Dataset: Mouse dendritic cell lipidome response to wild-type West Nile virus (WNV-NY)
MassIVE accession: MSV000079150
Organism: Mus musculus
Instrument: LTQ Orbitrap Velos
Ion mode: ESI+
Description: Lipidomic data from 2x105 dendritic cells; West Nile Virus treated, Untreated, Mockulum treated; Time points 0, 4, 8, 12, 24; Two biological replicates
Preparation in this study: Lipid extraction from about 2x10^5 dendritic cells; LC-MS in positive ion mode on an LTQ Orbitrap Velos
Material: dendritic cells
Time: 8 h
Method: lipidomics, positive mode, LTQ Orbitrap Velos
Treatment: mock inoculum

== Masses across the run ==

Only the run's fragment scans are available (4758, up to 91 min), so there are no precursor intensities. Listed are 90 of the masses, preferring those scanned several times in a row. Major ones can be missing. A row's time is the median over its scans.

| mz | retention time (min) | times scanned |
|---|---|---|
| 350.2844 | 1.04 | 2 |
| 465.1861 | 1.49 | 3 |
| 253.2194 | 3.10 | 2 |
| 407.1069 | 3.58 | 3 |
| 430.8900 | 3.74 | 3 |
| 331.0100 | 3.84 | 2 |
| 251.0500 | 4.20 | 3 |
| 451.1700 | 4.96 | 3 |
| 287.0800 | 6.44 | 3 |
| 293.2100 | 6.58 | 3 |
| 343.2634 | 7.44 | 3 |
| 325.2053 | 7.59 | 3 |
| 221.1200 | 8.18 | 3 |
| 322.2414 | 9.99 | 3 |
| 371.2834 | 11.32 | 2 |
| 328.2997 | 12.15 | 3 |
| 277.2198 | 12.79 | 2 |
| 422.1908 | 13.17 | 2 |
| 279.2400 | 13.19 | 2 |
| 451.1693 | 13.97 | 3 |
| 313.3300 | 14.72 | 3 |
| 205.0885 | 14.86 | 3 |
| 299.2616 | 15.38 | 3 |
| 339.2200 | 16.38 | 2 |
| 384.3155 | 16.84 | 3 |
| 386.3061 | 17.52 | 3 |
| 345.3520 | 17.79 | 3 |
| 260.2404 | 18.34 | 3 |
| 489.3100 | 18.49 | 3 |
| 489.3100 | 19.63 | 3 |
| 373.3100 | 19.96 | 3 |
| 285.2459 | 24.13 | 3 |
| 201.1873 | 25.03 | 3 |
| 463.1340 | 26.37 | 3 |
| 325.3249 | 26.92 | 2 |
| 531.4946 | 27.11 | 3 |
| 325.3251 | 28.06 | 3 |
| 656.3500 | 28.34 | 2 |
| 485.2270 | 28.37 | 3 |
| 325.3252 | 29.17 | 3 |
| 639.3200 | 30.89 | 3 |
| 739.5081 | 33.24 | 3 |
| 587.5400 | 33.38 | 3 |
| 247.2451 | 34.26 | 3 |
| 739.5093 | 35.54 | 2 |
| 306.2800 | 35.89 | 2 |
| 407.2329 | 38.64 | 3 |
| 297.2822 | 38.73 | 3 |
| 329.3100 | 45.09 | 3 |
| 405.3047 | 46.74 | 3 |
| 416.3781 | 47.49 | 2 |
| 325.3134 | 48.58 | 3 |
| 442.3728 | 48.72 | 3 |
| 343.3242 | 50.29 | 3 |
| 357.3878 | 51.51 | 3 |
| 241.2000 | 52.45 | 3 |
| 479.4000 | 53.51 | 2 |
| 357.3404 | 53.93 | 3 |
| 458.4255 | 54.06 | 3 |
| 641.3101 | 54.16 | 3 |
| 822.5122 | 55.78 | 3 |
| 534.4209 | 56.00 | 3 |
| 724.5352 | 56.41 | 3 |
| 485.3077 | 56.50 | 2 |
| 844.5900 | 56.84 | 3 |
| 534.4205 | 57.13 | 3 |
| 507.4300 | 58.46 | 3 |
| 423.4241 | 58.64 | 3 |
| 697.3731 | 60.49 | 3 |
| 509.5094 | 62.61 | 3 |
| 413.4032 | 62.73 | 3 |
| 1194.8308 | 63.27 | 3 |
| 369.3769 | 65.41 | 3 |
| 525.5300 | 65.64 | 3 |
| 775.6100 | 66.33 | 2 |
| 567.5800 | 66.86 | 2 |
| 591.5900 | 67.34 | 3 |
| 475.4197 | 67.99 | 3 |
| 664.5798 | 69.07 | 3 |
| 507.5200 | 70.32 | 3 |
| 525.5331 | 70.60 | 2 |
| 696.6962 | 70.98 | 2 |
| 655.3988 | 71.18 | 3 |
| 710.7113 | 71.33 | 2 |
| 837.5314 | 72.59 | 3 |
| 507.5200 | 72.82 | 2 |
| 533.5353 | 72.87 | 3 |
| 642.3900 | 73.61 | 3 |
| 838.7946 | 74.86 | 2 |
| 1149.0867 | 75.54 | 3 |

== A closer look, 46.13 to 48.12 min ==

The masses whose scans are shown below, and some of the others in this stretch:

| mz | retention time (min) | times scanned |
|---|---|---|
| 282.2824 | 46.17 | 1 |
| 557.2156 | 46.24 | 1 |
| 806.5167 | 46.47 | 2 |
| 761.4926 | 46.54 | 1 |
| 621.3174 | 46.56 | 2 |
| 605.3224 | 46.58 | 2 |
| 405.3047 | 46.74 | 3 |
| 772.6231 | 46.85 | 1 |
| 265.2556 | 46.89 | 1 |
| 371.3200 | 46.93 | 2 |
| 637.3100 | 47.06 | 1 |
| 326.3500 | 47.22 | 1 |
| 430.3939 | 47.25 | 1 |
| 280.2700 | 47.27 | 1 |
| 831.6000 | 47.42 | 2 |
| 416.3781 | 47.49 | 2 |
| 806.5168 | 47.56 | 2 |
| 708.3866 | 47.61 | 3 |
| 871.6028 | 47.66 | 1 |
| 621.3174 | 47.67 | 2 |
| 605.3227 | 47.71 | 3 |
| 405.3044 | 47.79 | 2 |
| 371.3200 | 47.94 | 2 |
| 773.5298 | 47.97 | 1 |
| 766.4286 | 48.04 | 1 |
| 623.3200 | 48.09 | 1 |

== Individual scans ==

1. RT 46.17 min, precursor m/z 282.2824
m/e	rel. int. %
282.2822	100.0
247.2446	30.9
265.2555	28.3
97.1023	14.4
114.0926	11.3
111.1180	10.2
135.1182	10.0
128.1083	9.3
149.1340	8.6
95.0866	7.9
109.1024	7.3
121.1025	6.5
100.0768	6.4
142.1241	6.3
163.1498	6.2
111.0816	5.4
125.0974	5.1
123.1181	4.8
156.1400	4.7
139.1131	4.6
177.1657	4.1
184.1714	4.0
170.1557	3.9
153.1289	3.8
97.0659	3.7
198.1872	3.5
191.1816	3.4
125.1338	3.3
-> A weak lead: FA 18:1 amide, C18H35NO, [M+H]+.
Peak assignments: m/z 95.0866 C7H11+; m/z 97.0659 C6H9O+; m/z 97.1023 C7H13+; m/z 100.0768 C5H10NO+; m/z 109.1024 C8H13+; m/z 111.0816 C7H11O+; m/z 111.1180 C8H15+; m/z 114.0926 C6H12NO+; m/z 121.1025 C9H13+; m/z 123.1181 C9H15+; m/z 125.0974 C8H13O+; m/z 125.1338 C9H17+; m/z 128.1083 C7H14NO+; m/z 135.1182 C10H15+; m/z 139.1131 C9H15O+; m/z 142.1241 C8H16NO+; m/z 149.1340 C11H17+; m/z 153.1289 C10H17O+; m/z 156.1400 C9H18NO+; m/z 170.1557 C10H20NO+; m/z 184.1714 C11H22NO+ (loss of C7H14); m/z 198.1872 C12H24NO+ (loss of C6H12); m/z 247.2446 C18H31+ (loss of H2O + NH3); m/z 265.2555 C18H33O+ (loss of NH3); m/z 282.2822 C18H36NO+ (precursor)

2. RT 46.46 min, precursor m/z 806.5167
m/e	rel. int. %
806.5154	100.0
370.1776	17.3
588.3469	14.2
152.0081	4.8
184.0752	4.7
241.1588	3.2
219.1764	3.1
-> [M+Na]+ of C48H69N3O6; a weak lead is CC(C)Cc1cc(Cn2c(=O)n(Cc3cc(CC(C)C)c(O)c(C(C)(C)C)c3)c(=O)n(Cc3cc(CC(C)C)c(O)c(C(C)(C)C)c3)c2=O)cc(C(C)(C)C)c1O or something close to it. Likely class: Benzene and substituted derivatives.
Peak assignments: m/z 152.0081 C3H3N3NaO3+; m/z 806.5154 C48H69N3NaO6+ (precursor)

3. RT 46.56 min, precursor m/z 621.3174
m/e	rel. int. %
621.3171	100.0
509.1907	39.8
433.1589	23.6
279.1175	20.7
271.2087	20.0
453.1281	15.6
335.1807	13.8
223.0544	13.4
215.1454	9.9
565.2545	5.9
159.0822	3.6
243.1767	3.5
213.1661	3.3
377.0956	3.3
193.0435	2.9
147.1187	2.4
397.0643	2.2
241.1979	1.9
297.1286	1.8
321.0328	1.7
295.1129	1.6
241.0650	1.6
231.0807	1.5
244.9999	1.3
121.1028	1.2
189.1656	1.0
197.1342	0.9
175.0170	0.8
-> Ion C33H51O7P2+, likely [M+H]+ of C33H50O7P2; structure open. Likely class: Benzene and substituted derivatives.
Peak assignments: m/z 147.1187 C11H15+; m/z 159.0822 C11H11O+; m/z 213.1661 C16H21+; m/z 215.1454 C15H19O+; m/z 241.1979 C18H25+; m/z 243.1767 C17H23O+; m/z 271.2087 C19H27O+; m/z 377.0956 C15H23O7P2+; m/z 397.0643 C17H19O7P2+; m/z 433.1589 C19H31O7P2+; m/z 453.1281 C21H27O7P2+; m/z 509.1907 C25H35O7P2+; m/z 565.2545 C29H43O7P2+ (loss of C4H8); m/z 621.3171 C33H51O7P2+ (precursor)

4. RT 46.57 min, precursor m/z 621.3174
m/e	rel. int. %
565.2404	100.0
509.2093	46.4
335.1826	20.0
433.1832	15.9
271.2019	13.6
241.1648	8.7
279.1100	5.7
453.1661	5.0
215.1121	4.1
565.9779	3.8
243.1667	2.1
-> Ion formula C33H51O7P2+; adduct and structure open. This scan alone may not settle the call. Some main peaks are unassigned, so the spectrum may be mixed.

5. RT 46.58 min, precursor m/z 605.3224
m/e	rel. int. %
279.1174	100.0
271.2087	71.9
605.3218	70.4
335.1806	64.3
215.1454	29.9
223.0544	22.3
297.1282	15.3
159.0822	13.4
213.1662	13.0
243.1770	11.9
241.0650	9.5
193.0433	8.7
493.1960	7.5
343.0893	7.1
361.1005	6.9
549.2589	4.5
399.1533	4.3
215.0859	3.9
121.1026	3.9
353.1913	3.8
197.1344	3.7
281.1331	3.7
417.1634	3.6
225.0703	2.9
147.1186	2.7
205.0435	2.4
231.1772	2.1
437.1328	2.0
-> Bis (2,4-di-tert-butylphenyl) pentaerythritol diphosphite, CC(C)(C)c1ccc(OP2OCC3(CO2)COP(Oc2ccc(C(C)(C)C)cc2C(C)(C)C)OC3)c(C(C)(C)C)c1 or a close isomer (C33H50O6P2, [M+H]+). Likely class: Benzene and substituted derivatives.
Peak assignments: m/z 159.0822 C11H11O+; m/z 213.1662 C16H21+; m/z 215.1454 C15H19O+; m/z 243.1770 C17H23O+; m/z 271.2087 C19H27O+; m/z 343.0893 C15H21O5P2+; m/z 361.1005 C15H23O6P2+; m/z 399.1533 C19H29O5P2+; m/z 493.1960 C25H35O6P2+; m/z 549.2589 C29H43O6P2+ (loss of C4H8); m/z 605.3218 C33H51O6P2+ (precursor)
Ranked candidates for C33H50O6P2 [M+H]+: Bis (2,4-di-tert-butylphenyl) pentaerythritol diphosphite, CC(C)(C)c1ccc(OP2OCC3(CO2)COP(Oc2ccc(C(C)(C)C)cc2C(C)(C)C)OC3)c(C(C)(C)C)c1: 0.41; other: 0.59

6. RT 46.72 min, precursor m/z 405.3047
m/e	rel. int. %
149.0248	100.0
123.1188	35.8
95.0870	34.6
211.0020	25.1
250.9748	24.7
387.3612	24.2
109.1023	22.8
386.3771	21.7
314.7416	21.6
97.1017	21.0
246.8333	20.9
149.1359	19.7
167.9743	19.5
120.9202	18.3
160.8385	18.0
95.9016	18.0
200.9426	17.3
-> By mass alone: 123.1188 C9H15+, 97.1017 C7H13+, 95.0870 C7H11+. No formula scored well. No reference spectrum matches.

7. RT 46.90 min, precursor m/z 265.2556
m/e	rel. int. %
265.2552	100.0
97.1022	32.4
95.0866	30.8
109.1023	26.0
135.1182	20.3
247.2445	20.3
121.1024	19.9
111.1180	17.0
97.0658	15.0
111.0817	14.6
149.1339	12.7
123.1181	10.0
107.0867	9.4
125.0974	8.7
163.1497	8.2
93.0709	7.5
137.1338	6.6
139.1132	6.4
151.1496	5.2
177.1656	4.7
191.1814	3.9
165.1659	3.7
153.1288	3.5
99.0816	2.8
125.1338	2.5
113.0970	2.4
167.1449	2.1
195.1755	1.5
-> Ion formula C18H33O+; adduct and structure open. Likely class: Fatty Acyls.
Peak assignments: m/z 93.0709 C7H9+; m/z 95.0866 C7H11+; m/z 97.0658 C6H9O+; m/z 97.1022 C7H13+; m/z 99.0816 C6H11O+; m/z 107.0867 C8H11+; m/z 109.1023 C8H13+; m/z 111.0817 C7H11O+; m/z 111.1180 C8H15+; m/z 113.0970 C7H13O+; m/z 121.1024 C9H13+; m/z 123.1181 C9H15+; m/z 125.0974 C8H13O+; m/z 125.1338 C9H17+; m/z 135.1182 C10H15+; m/z 137.1338 C10H17+; m/z 139.1132 C9H15O+; m/z 149.1339 C11H17+; m/z 151.1496 C11H19+; m/z 153.1288 C10H17O+; m/z 163.1497 C12H19+; m/z 165.1659 C12H21+; m/z 167.1449 C11H19O+ (loss of C7H14); m/z 177.1656 C13H21+ (loss of C5H12O); m/z 191.1814 C14H23+ (loss of C4H10O); m/z 195.1755 C13H23O+ (loss of C5H10); m/z 247.2445 C18H31+ (loss of H2O); m/z 265.2552 C18H33O+ (precursor)

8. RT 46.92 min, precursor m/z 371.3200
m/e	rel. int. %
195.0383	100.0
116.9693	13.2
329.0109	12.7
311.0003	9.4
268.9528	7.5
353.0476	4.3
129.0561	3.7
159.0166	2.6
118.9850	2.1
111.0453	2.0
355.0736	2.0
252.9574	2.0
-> Ion formula probably C22H43O4+. This scan alone may not settle the call. Some main peaks are unassigned, so the spectrum may be mixed.

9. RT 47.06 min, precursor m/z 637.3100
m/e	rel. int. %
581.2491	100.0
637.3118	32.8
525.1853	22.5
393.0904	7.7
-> Neutral losses: C4H8 to 581.2491. Formula candidates: C29H49O15+, score 0.34. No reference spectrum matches.

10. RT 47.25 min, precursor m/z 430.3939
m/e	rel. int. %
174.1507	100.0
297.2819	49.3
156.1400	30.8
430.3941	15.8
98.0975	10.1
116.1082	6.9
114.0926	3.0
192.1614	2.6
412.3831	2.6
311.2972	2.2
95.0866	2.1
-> Ion C25H52NO4+, likely [M+H]+ of C25H51NO4; structure open. Likely class: Fatty Acyls.
Peak assignments: m/z 98.0975 C6H12N+; m/z 116.1082 C6H14NO+; m/z 156.1400 C9H18NO+; m/z 174.1507 C9H20NO2+; m/z 297.2819 C19H37O2+; m/z 430.3941 C25H52NO4+ (precursor)
Ranked candidates for C25H51NO4 [M+H]+: CCCCCCCCCCCCCCCC(=O)OC(C)CN(CC(C)O)CC(C)O (in silico): 0.17; other: 0.83

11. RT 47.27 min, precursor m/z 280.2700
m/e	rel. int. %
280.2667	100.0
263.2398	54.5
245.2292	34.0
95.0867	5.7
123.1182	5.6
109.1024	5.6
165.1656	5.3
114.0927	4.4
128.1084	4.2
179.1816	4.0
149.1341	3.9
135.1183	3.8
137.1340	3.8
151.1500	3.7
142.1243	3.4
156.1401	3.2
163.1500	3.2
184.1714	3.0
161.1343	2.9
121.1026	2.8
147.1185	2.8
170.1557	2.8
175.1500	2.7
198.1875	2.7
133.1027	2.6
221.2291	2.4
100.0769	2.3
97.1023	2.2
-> No formula scored well. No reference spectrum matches.

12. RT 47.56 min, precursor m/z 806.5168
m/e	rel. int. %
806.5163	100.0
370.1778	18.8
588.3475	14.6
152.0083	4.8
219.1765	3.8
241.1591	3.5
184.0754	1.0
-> [M+Na]+ of C48H69N3O6; a weak lead is CC(C)Cc1cc(Cn2c(=O)n(Cc3cc(CC(C)C)c(O)c(C(C)(C)C)c3)c(=O)n(Cc3cc(CC(C)C)c(O)c(C(C)(C)C)c3)c2=O)cc(C(C)(C)C)c1O or something close to it. Likely class: Benzene and substituted derivatives.
Peak assignments: m/z 152.0083 C3H3N3NaO3+; m/z 806.5163 C48H69N3NaO6+ (precursor)

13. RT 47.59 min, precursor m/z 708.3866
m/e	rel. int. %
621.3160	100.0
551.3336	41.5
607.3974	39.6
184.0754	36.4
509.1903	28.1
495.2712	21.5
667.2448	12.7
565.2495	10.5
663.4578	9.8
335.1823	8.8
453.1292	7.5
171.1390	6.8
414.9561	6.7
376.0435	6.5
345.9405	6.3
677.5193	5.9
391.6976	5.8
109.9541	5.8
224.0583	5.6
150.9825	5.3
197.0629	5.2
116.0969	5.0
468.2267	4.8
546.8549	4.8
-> Formula candidates: C33H58NO15+, score 0.20. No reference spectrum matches.

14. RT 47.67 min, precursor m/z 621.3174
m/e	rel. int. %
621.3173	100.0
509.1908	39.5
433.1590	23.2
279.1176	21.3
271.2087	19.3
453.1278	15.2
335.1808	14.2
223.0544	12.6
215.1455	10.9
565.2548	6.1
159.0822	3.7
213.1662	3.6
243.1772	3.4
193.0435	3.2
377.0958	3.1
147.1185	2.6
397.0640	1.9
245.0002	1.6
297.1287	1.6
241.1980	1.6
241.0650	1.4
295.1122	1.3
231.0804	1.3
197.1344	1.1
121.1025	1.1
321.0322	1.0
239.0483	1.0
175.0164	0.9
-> Ion C33H51O7P2+, likely [M+H]+ of C33H50O7P2; structure open. Likely class: Benzene and substituted derivatives.
Peak assignments: m/z 147.1185 C11H15+; m/z 159.0822 C11H11O+; m/z 213.1662 C16H21+; m/z 215.1455 C15H19O+; m/z 241.1980 C18H25+; m/z 243.1772 C17H23O+; m/z 271.2087 C19H27O+; m/z 377.0958 C15H23O7P2+; m/z 397.0640 C17H19O7P2+; m/z 433.1590 C19H31O7P2+; m/z 453.1278 C21H27O7P2+; m/z 509.1908 C25H35O7P2+; m/z 565.2548 C29H43O7P2+ (loss of C4H8); m/z 621.3173 C33H51O7P2+ (precursor)

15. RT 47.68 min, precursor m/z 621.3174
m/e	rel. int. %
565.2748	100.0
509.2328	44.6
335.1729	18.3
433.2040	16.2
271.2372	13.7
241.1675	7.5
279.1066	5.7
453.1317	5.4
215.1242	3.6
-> Ion formula C33H51O7P2+; adduct and structure open. This scan alone may not settle the call. Some main peaks are unassigned, so the spectrum may be mixed.

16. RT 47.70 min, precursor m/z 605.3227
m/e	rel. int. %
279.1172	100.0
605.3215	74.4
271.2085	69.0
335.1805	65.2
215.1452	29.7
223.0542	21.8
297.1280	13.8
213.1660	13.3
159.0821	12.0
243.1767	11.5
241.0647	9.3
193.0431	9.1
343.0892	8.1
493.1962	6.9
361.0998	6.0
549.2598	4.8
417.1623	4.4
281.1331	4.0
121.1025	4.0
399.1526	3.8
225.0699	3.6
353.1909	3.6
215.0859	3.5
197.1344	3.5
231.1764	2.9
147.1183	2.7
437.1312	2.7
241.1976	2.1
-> Bis (2,4-di-tert-butylphenyl) pentaerythritol diphosphite, CC(C)(C)c1ccc(OP2OCC3(CO2)COP(Oc2ccc(C(C)(C)C)cc2C(C)(C)C)OC3)c(C(C)(C)C)c1 or a close isomer (C33H50O6P2, [M+H]+). Likely class: Benzene and substituted derivatives.
Peak assignments: m/z 159.0821 C11H11O+; m/z 213.1660 C16H21+; m/z 215.1452 C15H19O+; m/z 243.1767 C17H23O+; m/z 271.2085 C19H27O+; m/z 343.0892 C15H21O5P2+; m/z 361.0998 C15H23O6P2+; m/z 417.1623 C19H31O6P2+; m/z 493.1962 C25H35O6P2+; m/z 549.2598 C29H43O6P2+ (loss of C4H8); m/z 605.3215 C33H51O6P2+ (precursor)
Ranked candidates for C33H50O6P2 [M+H]+: Bis (2,4-di-tert-butylphenyl) pentaerythritol diphosphite, CC(C)(C)c1ccc(OP2OCC3(CO2)COP(Oc2ccc(C(C)(C)C)cc2C(C)(C)C)OC3)c(C(C)(C)C)c1: 0.41; other: 0.59

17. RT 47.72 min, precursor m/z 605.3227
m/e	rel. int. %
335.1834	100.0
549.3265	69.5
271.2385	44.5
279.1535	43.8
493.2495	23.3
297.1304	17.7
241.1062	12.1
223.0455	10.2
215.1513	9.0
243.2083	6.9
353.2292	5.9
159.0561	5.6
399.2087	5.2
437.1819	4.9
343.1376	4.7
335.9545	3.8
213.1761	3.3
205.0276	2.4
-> Likely Bis (2,4-di-tert-butylphenyl) pentaerythritol diphosphite, CC(C)(C)c1ccc(OP2OCC3(CO2)COP(Oc2ccc(C(C)(C)C)cc2C(C)(C)C)OC3)c(C(C)(C)C)c1 (C33H50O6P2, [M+H]+). Likely class: Benzene and substituted derivatives. This scan alone may not settle the call.
Peak assignments: m/z 241.1062 C19H13+; m/z 335.1834 C19H28O3P+; m/z 353.2292 C20H34O3P+; m/z 549.3265 C31H51O4P2+ (loss of C2O2)
Ranked candidates for C33H50O6P2 [M+H]+: Bis (2,4-di-tert-butylphenyl) pentaerythritol diphosphite, CC(C)(C)c1ccc(OP2OCC3(CO2)COP(Oc2ccc(C(C)(C)C)cc2C(C)(C)C)OC3)c(C(C)(C)C)c1: 0.73; other: 0.27

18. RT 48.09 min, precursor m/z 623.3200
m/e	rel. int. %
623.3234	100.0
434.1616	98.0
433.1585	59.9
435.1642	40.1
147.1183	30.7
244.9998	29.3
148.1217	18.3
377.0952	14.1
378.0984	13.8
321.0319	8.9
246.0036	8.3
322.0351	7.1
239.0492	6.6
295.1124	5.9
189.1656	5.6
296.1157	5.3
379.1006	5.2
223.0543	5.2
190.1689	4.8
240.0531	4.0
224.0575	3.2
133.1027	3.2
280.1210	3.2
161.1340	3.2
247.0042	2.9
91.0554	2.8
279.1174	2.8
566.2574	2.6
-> Ion formula probably C33H51O7P2+. What was isolated is the M+2 isotope of that ion.

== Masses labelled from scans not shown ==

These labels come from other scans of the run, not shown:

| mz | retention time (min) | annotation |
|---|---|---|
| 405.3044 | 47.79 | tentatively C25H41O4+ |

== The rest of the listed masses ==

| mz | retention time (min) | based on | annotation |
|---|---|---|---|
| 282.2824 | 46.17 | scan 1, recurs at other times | tentatively FA 18:1 amide, C18H35NO [M+H]+, usually a lab contaminant (perhaps background, or a peak's tail) |
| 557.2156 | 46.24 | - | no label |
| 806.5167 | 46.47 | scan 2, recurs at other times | tentatively CC(C)Cc1cc(Cn2c(=O)n(Cc3cc(CC(C)C)c(O)c(C(C)(C)C)c3)c(=O)n(Cc3cc(CC(C)C)c(O)c(C(C)(C)C)c3)c2=O)cc(C(C)(C)C)c1O or an isomer, C48H69N3O6 [M+Na]+, usually a lab contaminant (perhaps background, or a peak's tail) |
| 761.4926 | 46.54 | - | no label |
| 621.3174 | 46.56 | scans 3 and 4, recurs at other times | probably C33H50O7P2 [M+H]+ (perhaps background, or a peak's tail) |
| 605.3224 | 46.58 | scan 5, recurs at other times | Bis (2,4-di-tert-butylphenyl) pentaerythritol diphosphite or an isomer, C33H50O6P2 [M+H]+, usually a lab contaminant (perhaps background, or a peak's tail) |
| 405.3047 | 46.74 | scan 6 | no label |
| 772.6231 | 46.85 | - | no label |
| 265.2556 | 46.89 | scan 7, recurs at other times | C18H33O+ (perhaps background, or a peak's tail) |
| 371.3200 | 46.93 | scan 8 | tentatively C22H43O4+ (the spectrum may be mixed) |
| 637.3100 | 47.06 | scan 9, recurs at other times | no label (perhaps background, or a peak's tail) |
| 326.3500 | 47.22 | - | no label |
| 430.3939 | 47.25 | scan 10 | probably C25H51NO4 [M+H]+ |
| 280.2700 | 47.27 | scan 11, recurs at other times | no label (perhaps background, or a peak's tail) |
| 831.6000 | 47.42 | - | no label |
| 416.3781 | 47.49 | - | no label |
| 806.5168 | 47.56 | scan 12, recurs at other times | tentatively CC(C)Cc1cc(Cn2c(=O)n(Cc3cc(CC(C)C)c(O)c(C(C)(C)C)c3)c(=O)n(Cc3cc(CC(C)C)c(O)c(C(C)(C)C)c3)c2=O)cc(C(C)(C)C)c1O or an isomer, C48H69N3O6 [M+Na]+, usually a lab contaminant (perhaps background, or a peak's tail) |
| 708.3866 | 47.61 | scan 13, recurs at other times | no label (perhaps background, or a peak's tail) |
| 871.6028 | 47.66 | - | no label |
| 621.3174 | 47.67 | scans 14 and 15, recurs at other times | probably C33H50O7P2 [M+H]+ (perhaps background, or a peak's tail) |
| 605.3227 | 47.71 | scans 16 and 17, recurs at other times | Bis (2,4-di-tert-butylphenyl) pentaerythritol diphosphite or an isomer, C33H50O6P2 [M+H]+, usually a lab contaminant (perhaps background, or a peak's tail) |
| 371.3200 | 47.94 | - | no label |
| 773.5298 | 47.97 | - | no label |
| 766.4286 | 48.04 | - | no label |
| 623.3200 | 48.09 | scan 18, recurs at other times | perhaps an isotope peak of C33H51O7P2+ (perhaps background, or a peak's tail) |